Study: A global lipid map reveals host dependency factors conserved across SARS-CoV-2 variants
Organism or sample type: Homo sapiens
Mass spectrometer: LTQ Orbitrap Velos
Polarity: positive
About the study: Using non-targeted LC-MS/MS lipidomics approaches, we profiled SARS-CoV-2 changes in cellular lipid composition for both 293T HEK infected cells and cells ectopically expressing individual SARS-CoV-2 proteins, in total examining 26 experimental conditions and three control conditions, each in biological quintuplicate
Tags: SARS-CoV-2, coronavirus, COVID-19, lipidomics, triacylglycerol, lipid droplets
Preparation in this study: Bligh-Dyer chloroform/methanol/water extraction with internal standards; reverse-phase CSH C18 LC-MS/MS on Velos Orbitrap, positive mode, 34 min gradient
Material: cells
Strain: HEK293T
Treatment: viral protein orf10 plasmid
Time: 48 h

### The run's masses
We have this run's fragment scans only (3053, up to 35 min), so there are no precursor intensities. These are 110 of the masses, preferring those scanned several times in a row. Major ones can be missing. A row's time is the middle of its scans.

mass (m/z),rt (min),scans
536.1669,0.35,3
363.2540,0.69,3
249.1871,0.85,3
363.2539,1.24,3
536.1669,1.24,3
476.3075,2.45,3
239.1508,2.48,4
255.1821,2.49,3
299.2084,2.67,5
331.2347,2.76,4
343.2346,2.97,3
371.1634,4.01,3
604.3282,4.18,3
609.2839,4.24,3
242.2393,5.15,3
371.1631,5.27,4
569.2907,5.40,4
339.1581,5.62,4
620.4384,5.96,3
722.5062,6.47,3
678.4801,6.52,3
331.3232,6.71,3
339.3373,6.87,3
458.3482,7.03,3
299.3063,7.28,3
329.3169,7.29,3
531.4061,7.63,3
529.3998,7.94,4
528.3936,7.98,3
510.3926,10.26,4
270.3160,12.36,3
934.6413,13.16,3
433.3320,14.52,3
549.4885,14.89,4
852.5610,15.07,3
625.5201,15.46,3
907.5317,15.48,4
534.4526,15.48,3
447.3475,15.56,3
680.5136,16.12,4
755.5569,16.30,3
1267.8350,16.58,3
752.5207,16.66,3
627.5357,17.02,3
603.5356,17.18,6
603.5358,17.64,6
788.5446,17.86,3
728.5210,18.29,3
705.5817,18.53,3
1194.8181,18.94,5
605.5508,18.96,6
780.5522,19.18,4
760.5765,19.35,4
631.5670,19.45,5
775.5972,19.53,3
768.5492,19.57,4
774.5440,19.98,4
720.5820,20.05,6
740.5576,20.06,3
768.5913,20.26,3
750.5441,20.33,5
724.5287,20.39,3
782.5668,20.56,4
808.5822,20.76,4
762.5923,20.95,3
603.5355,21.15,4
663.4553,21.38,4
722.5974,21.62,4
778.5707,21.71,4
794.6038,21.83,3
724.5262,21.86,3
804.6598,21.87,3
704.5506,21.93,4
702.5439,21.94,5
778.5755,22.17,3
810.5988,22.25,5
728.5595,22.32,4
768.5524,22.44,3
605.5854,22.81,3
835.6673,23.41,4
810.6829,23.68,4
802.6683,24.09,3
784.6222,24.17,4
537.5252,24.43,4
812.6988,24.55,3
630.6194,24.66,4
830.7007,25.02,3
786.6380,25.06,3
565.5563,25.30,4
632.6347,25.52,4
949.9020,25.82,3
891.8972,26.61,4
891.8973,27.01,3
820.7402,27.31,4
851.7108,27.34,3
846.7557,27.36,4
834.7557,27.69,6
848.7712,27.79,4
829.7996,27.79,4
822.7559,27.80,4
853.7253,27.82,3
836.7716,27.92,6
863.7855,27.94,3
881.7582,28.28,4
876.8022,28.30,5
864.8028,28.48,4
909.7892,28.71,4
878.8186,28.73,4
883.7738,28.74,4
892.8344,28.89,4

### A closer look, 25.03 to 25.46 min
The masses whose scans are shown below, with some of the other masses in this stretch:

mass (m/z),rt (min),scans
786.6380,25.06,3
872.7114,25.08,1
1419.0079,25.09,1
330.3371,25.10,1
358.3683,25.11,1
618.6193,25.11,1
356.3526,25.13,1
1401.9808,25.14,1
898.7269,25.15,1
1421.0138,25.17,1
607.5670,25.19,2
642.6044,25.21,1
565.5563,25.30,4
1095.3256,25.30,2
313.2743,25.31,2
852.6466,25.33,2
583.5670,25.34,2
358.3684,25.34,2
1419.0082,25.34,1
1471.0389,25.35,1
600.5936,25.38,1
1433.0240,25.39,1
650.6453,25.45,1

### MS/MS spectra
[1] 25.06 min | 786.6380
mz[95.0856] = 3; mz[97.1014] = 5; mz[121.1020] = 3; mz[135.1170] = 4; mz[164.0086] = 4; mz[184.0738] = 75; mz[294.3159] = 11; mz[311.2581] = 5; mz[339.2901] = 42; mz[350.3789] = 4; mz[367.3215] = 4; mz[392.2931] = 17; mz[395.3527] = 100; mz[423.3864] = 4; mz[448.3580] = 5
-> Ion formula C45H89NO7P+; adduct and structure open. Estimated probability 1.00. Likely class: Glycerophospholipids.
Peaks:
97.1014 = C7H13+
135.1170 = C10H15+
184.0738 = C5H15NO4P+
294.3159 = C20H40N+
311.2581 = C19H35O3+
339.2901 = C21H39O3+
367.3215 = C23H43O3+
392.2931 = C20H43NO4P+
395.3527 = C25H47O3+

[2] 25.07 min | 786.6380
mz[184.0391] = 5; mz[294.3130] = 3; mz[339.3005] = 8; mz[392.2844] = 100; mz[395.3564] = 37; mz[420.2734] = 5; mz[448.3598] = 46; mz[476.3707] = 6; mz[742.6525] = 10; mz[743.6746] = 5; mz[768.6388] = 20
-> A weak lead: PE O-40:2, C45H88NO7P, [M+H]+. A better scan would help confirm this. Estimated probability 0.65.
Peaks:
184.0391 = C11H6NO2+
395.3564 = C28H45N+•

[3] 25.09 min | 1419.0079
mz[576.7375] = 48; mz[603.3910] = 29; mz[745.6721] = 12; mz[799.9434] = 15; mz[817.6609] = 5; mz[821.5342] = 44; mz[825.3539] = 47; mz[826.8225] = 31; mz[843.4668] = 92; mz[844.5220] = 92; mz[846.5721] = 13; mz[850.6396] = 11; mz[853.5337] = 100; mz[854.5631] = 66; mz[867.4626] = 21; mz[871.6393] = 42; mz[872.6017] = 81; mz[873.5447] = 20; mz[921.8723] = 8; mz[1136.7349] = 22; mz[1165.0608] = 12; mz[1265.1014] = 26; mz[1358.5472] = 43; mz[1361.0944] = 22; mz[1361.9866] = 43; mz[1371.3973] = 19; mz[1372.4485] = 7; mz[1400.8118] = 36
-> Best ion formula, uncertain: C77H146NO17P2+. A better scan would help confirm this. Much of the strong signal is not assigned to this ion.

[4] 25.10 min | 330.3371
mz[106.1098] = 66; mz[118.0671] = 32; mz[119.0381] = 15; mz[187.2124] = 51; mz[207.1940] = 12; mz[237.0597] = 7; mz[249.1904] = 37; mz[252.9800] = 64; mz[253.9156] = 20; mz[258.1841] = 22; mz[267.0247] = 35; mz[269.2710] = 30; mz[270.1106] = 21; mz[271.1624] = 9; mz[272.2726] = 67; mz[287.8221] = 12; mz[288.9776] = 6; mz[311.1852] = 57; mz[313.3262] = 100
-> Best ion formula, uncertain: C20H44NO2+. Much of the strong signal is not assigned to this ion.

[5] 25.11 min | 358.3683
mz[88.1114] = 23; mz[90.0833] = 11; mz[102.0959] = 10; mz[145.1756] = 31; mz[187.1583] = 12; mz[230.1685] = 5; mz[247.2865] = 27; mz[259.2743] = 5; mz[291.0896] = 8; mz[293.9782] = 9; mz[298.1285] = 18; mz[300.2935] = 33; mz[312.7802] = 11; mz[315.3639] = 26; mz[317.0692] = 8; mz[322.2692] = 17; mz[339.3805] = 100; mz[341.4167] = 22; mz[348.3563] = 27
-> Ion formula C22H48NO2+; adduct and structure open.

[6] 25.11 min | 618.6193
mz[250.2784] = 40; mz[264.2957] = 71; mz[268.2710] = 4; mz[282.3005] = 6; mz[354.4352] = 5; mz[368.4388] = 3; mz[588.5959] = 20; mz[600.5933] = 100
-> Best ion formula, uncertain: C41H80NO2+. A better scan would help confirm this. Much of the strong signal is not assigned to this ion.

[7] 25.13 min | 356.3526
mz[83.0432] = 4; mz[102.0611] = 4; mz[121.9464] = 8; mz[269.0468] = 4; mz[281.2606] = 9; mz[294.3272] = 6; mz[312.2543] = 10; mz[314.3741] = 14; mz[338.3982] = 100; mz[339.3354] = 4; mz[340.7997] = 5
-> Best ion formula, uncertain: C22H46NO2+. Much of the strong signal is not assigned to this ion.

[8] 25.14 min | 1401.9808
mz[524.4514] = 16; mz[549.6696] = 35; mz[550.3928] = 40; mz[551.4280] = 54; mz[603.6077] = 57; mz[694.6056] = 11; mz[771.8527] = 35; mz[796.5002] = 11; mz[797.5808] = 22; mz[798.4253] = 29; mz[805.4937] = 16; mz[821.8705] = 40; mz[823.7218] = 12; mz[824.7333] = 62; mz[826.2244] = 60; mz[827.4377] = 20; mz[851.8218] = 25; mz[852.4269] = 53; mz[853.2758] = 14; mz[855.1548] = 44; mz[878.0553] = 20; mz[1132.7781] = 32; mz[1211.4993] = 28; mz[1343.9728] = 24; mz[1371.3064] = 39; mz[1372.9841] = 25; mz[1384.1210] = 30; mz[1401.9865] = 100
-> Best ion formula, uncertain: C77H143O17P2+. Another ion of the same compound would help confirm this. Much of the strong signal is not assigned to this ion.

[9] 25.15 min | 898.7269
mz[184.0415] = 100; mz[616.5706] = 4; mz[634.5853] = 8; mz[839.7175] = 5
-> Best ion formula, uncertain: C52H101NO8P+. A better scan would help confirm this. Much of the strong signal is not assigned to this ion.

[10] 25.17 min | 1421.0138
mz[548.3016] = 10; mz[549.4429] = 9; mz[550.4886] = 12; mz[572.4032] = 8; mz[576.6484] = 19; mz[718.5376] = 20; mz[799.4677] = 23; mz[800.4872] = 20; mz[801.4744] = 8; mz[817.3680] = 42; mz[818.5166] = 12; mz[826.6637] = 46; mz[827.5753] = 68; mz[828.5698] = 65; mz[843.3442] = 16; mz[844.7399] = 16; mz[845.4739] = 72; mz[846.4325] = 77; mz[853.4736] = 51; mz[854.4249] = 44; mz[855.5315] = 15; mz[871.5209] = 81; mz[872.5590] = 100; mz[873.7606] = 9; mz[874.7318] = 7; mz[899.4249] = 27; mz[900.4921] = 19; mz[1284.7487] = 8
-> Best ion formula, uncertain: C77H146NO17P2+. The selected precursor is its M+2 isotope peak.

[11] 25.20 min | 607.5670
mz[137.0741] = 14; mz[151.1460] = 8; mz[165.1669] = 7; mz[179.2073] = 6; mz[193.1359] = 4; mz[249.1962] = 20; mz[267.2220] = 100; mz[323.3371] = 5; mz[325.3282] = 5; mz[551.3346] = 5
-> Ion formula C39H75O4+; adduct and structure open. A better scan would help confirm this. Much of the strong signal is not assigned to this ion.

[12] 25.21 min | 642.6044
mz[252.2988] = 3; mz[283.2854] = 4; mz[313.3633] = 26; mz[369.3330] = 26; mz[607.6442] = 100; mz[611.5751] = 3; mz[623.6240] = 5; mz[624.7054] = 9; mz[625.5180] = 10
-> Best ion formula, uncertain: C39H80NO5+. Much of the strong signal is not assigned to this ion.

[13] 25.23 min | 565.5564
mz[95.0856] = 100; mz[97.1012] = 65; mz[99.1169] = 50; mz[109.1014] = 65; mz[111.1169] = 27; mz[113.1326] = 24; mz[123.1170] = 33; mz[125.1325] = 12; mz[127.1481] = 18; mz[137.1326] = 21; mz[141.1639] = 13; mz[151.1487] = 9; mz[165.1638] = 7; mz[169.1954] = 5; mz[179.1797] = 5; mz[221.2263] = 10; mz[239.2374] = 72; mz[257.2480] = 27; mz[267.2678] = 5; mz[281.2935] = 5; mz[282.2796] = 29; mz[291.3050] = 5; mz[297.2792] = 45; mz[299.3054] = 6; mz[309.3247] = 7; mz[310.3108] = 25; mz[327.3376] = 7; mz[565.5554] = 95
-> Formula candidates: C37H73O3+ 0.80. Top candidate: [M+H]+ of C37H72O3. Under C37H73O3+: assigned product ions: 297.2792 C19H37O2+, 291.3050 C21H39+, 267.2678 C18H35O+, 257.2480 C16H33O2+, 239.2374 C16H31O+, 221.2263 C16H29+, 179.1797 C13H23+, 169.1954 C12H25+, 165.1638 C12H21+, 151.1487 C11H19+, 141.1639 C10H21+, 137.1326 C10H17+, 127.1481 C9H19+, 125.1325 C9H17+, 123.1170 C9H15+, 113.1326 C8H17+, 111.1169 C8H15+, 109.1014 C8H13+, 99.1169 C7H15+, 97.1012 C7H13+, 95.0856 C7H11+.

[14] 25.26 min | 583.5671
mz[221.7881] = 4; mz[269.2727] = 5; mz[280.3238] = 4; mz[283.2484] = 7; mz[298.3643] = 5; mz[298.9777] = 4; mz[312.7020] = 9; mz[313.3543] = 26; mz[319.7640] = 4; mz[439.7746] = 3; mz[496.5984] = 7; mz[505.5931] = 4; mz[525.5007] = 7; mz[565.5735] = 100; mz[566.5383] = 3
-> Ion formula C37H75O4+; adduct and structure open. A better scan would help confirm this. Much of the strong signal is not assigned to this ion.

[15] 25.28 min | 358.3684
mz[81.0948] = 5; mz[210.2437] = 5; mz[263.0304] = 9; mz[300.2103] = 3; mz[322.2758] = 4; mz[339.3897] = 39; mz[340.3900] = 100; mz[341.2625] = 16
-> Best ion formula, uncertain: C22H48NO2+. Much of the strong signal is not assigned to this ion.

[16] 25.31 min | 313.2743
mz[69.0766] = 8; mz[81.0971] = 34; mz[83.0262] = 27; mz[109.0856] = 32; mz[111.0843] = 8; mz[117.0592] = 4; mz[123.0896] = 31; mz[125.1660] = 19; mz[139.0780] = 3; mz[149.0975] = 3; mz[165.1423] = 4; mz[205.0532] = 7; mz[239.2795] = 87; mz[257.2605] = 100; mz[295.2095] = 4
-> Ion formula C19H37O3+; adduct and structure open. A better scan would help confirm this. Much of the strong signal is not assigned to this ion.

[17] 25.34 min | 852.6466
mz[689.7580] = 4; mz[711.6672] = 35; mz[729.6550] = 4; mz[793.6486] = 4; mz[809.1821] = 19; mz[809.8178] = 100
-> Ion formula C47H92NNaO8P+; adduct and structure open. A better scan would help confirm this. Much of the strong signal is not assigned to this ion.

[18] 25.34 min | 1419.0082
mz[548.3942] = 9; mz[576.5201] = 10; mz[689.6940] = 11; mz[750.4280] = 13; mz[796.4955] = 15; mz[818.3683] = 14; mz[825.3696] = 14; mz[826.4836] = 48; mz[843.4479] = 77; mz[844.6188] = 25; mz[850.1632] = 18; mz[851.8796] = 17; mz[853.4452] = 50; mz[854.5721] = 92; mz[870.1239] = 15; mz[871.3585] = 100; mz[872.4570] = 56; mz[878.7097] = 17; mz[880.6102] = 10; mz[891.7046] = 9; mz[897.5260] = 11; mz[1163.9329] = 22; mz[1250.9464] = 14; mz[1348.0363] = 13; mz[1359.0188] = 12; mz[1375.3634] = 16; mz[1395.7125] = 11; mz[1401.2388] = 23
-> Best ion formula, uncertain: C77H146NO17P2+. Much of the strong signal is not assigned to this ion.

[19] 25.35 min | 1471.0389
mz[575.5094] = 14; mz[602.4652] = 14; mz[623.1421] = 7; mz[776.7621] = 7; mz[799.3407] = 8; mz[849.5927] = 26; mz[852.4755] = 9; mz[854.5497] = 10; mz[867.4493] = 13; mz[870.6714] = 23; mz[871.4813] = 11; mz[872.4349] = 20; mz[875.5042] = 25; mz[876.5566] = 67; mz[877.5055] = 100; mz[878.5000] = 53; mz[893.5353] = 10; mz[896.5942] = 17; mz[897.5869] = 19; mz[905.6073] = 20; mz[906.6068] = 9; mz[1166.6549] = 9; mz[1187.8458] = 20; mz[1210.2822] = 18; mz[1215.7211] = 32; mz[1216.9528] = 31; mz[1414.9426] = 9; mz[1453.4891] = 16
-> Best ion formula, uncertain: C81H150NO17P2+. Much of the strong signal is not assigned to this ion.

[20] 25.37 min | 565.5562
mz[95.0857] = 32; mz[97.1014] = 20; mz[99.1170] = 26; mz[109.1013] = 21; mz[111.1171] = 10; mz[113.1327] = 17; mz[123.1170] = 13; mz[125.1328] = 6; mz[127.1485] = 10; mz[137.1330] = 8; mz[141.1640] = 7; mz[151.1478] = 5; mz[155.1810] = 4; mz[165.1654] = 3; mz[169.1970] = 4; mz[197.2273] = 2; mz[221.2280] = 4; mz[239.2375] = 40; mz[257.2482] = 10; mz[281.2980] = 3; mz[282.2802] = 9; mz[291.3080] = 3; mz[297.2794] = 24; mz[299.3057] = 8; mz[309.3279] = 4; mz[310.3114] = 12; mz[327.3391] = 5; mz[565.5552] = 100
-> Formula candidates: C37H73O3+ 0.69. Top candidate: [M+H]+ of C37H72O3. Under C37H73O3+: assigned ions: 297.2794 C19H37O2+, 257.2482 C16H33O2+, 239.2375 C16H31O+, 197.2273 C14H29+, 151.1478 C11H19+, 141.1640 C10H21+, 137.1330 C10H17+, 127.1485 C9H19+, 125.1328 C9H17+, 123.1170 C9H15+, 113.1327 C8H17+, 111.1171 C8H15+, 109.1013 C8H13+, 99.1170 C7H15+, 97.1014 C7H13+, 95.0857 C7H11+.

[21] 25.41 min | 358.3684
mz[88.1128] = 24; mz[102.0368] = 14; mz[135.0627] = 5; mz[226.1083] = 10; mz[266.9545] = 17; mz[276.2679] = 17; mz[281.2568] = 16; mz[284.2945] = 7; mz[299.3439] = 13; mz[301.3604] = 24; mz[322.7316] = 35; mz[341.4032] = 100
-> Ion formula C22H48NO2+; adduct and structure open.

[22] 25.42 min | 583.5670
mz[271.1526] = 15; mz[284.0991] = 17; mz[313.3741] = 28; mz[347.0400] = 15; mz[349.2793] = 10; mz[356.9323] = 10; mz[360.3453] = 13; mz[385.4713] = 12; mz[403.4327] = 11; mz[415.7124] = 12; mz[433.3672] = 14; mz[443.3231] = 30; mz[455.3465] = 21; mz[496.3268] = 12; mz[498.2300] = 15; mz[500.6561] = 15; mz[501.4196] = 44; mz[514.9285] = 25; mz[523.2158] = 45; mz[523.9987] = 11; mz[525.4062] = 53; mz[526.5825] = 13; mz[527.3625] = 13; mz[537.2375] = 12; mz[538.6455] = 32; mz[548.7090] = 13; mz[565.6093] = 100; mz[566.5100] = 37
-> Best ion formula, uncertain: C37H75O4+. A better scan would help confirm this. Much of the strong signal is not assigned to this ion.

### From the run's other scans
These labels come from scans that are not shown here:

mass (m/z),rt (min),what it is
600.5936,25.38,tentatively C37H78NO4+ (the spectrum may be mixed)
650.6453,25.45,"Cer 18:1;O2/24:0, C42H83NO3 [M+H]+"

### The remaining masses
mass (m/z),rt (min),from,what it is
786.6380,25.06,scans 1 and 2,"tentatively PE O-40:2, C45H88NO7P [M+H]+"
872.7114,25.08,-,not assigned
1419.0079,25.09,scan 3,tentatively C77H146NO17P2+ (the spectrum may be mixed)
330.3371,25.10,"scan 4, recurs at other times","tentatively C20H44NO2+ (the spectrum may be mixed) (perhaps background, or a peak's tail)"
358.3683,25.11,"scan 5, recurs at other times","probably C22H48NO2+ (perhaps background, or a peak's tail)"
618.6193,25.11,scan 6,tentatively C41H80NO2+ (the spectrum may be mixed)
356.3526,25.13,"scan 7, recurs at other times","tentatively C22H46NO2+ (the spectrum may be mixed) (perhaps background, or a peak's tail)"
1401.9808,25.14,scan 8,tentatively C77H143O17P2+ (the spectrum may be mixed)
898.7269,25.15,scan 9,tentatively C52H101NO8P+ (the spectrum may be mixed)
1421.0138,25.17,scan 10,perhaps an isotope peak of C77H146NO17P2+
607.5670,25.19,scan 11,probably C39H75O4+ (the spectrum may be mixed)
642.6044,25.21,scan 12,tentatively C39H80NO5+ (the spectrum may be mixed)
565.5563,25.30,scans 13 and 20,not assigned
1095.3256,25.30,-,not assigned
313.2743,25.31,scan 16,probably C19H37O3+ (the spectrum may be mixed)
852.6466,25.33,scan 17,probably C47H92NNaO8P+ (the spectrum may be mixed)
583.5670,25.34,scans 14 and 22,probably C37H75O4+ (the spectrum may be mixed)
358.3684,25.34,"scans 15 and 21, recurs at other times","tentatively C22H48NO2+ (the spectrum may be mixed) (perhaps background, or a peak's tail)"
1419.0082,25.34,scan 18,tentatively C77H146NO17P2+ (the spectrum may be mixed)
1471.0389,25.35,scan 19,tentatively C81H150NO17P2+ (the spectrum may be mixed)
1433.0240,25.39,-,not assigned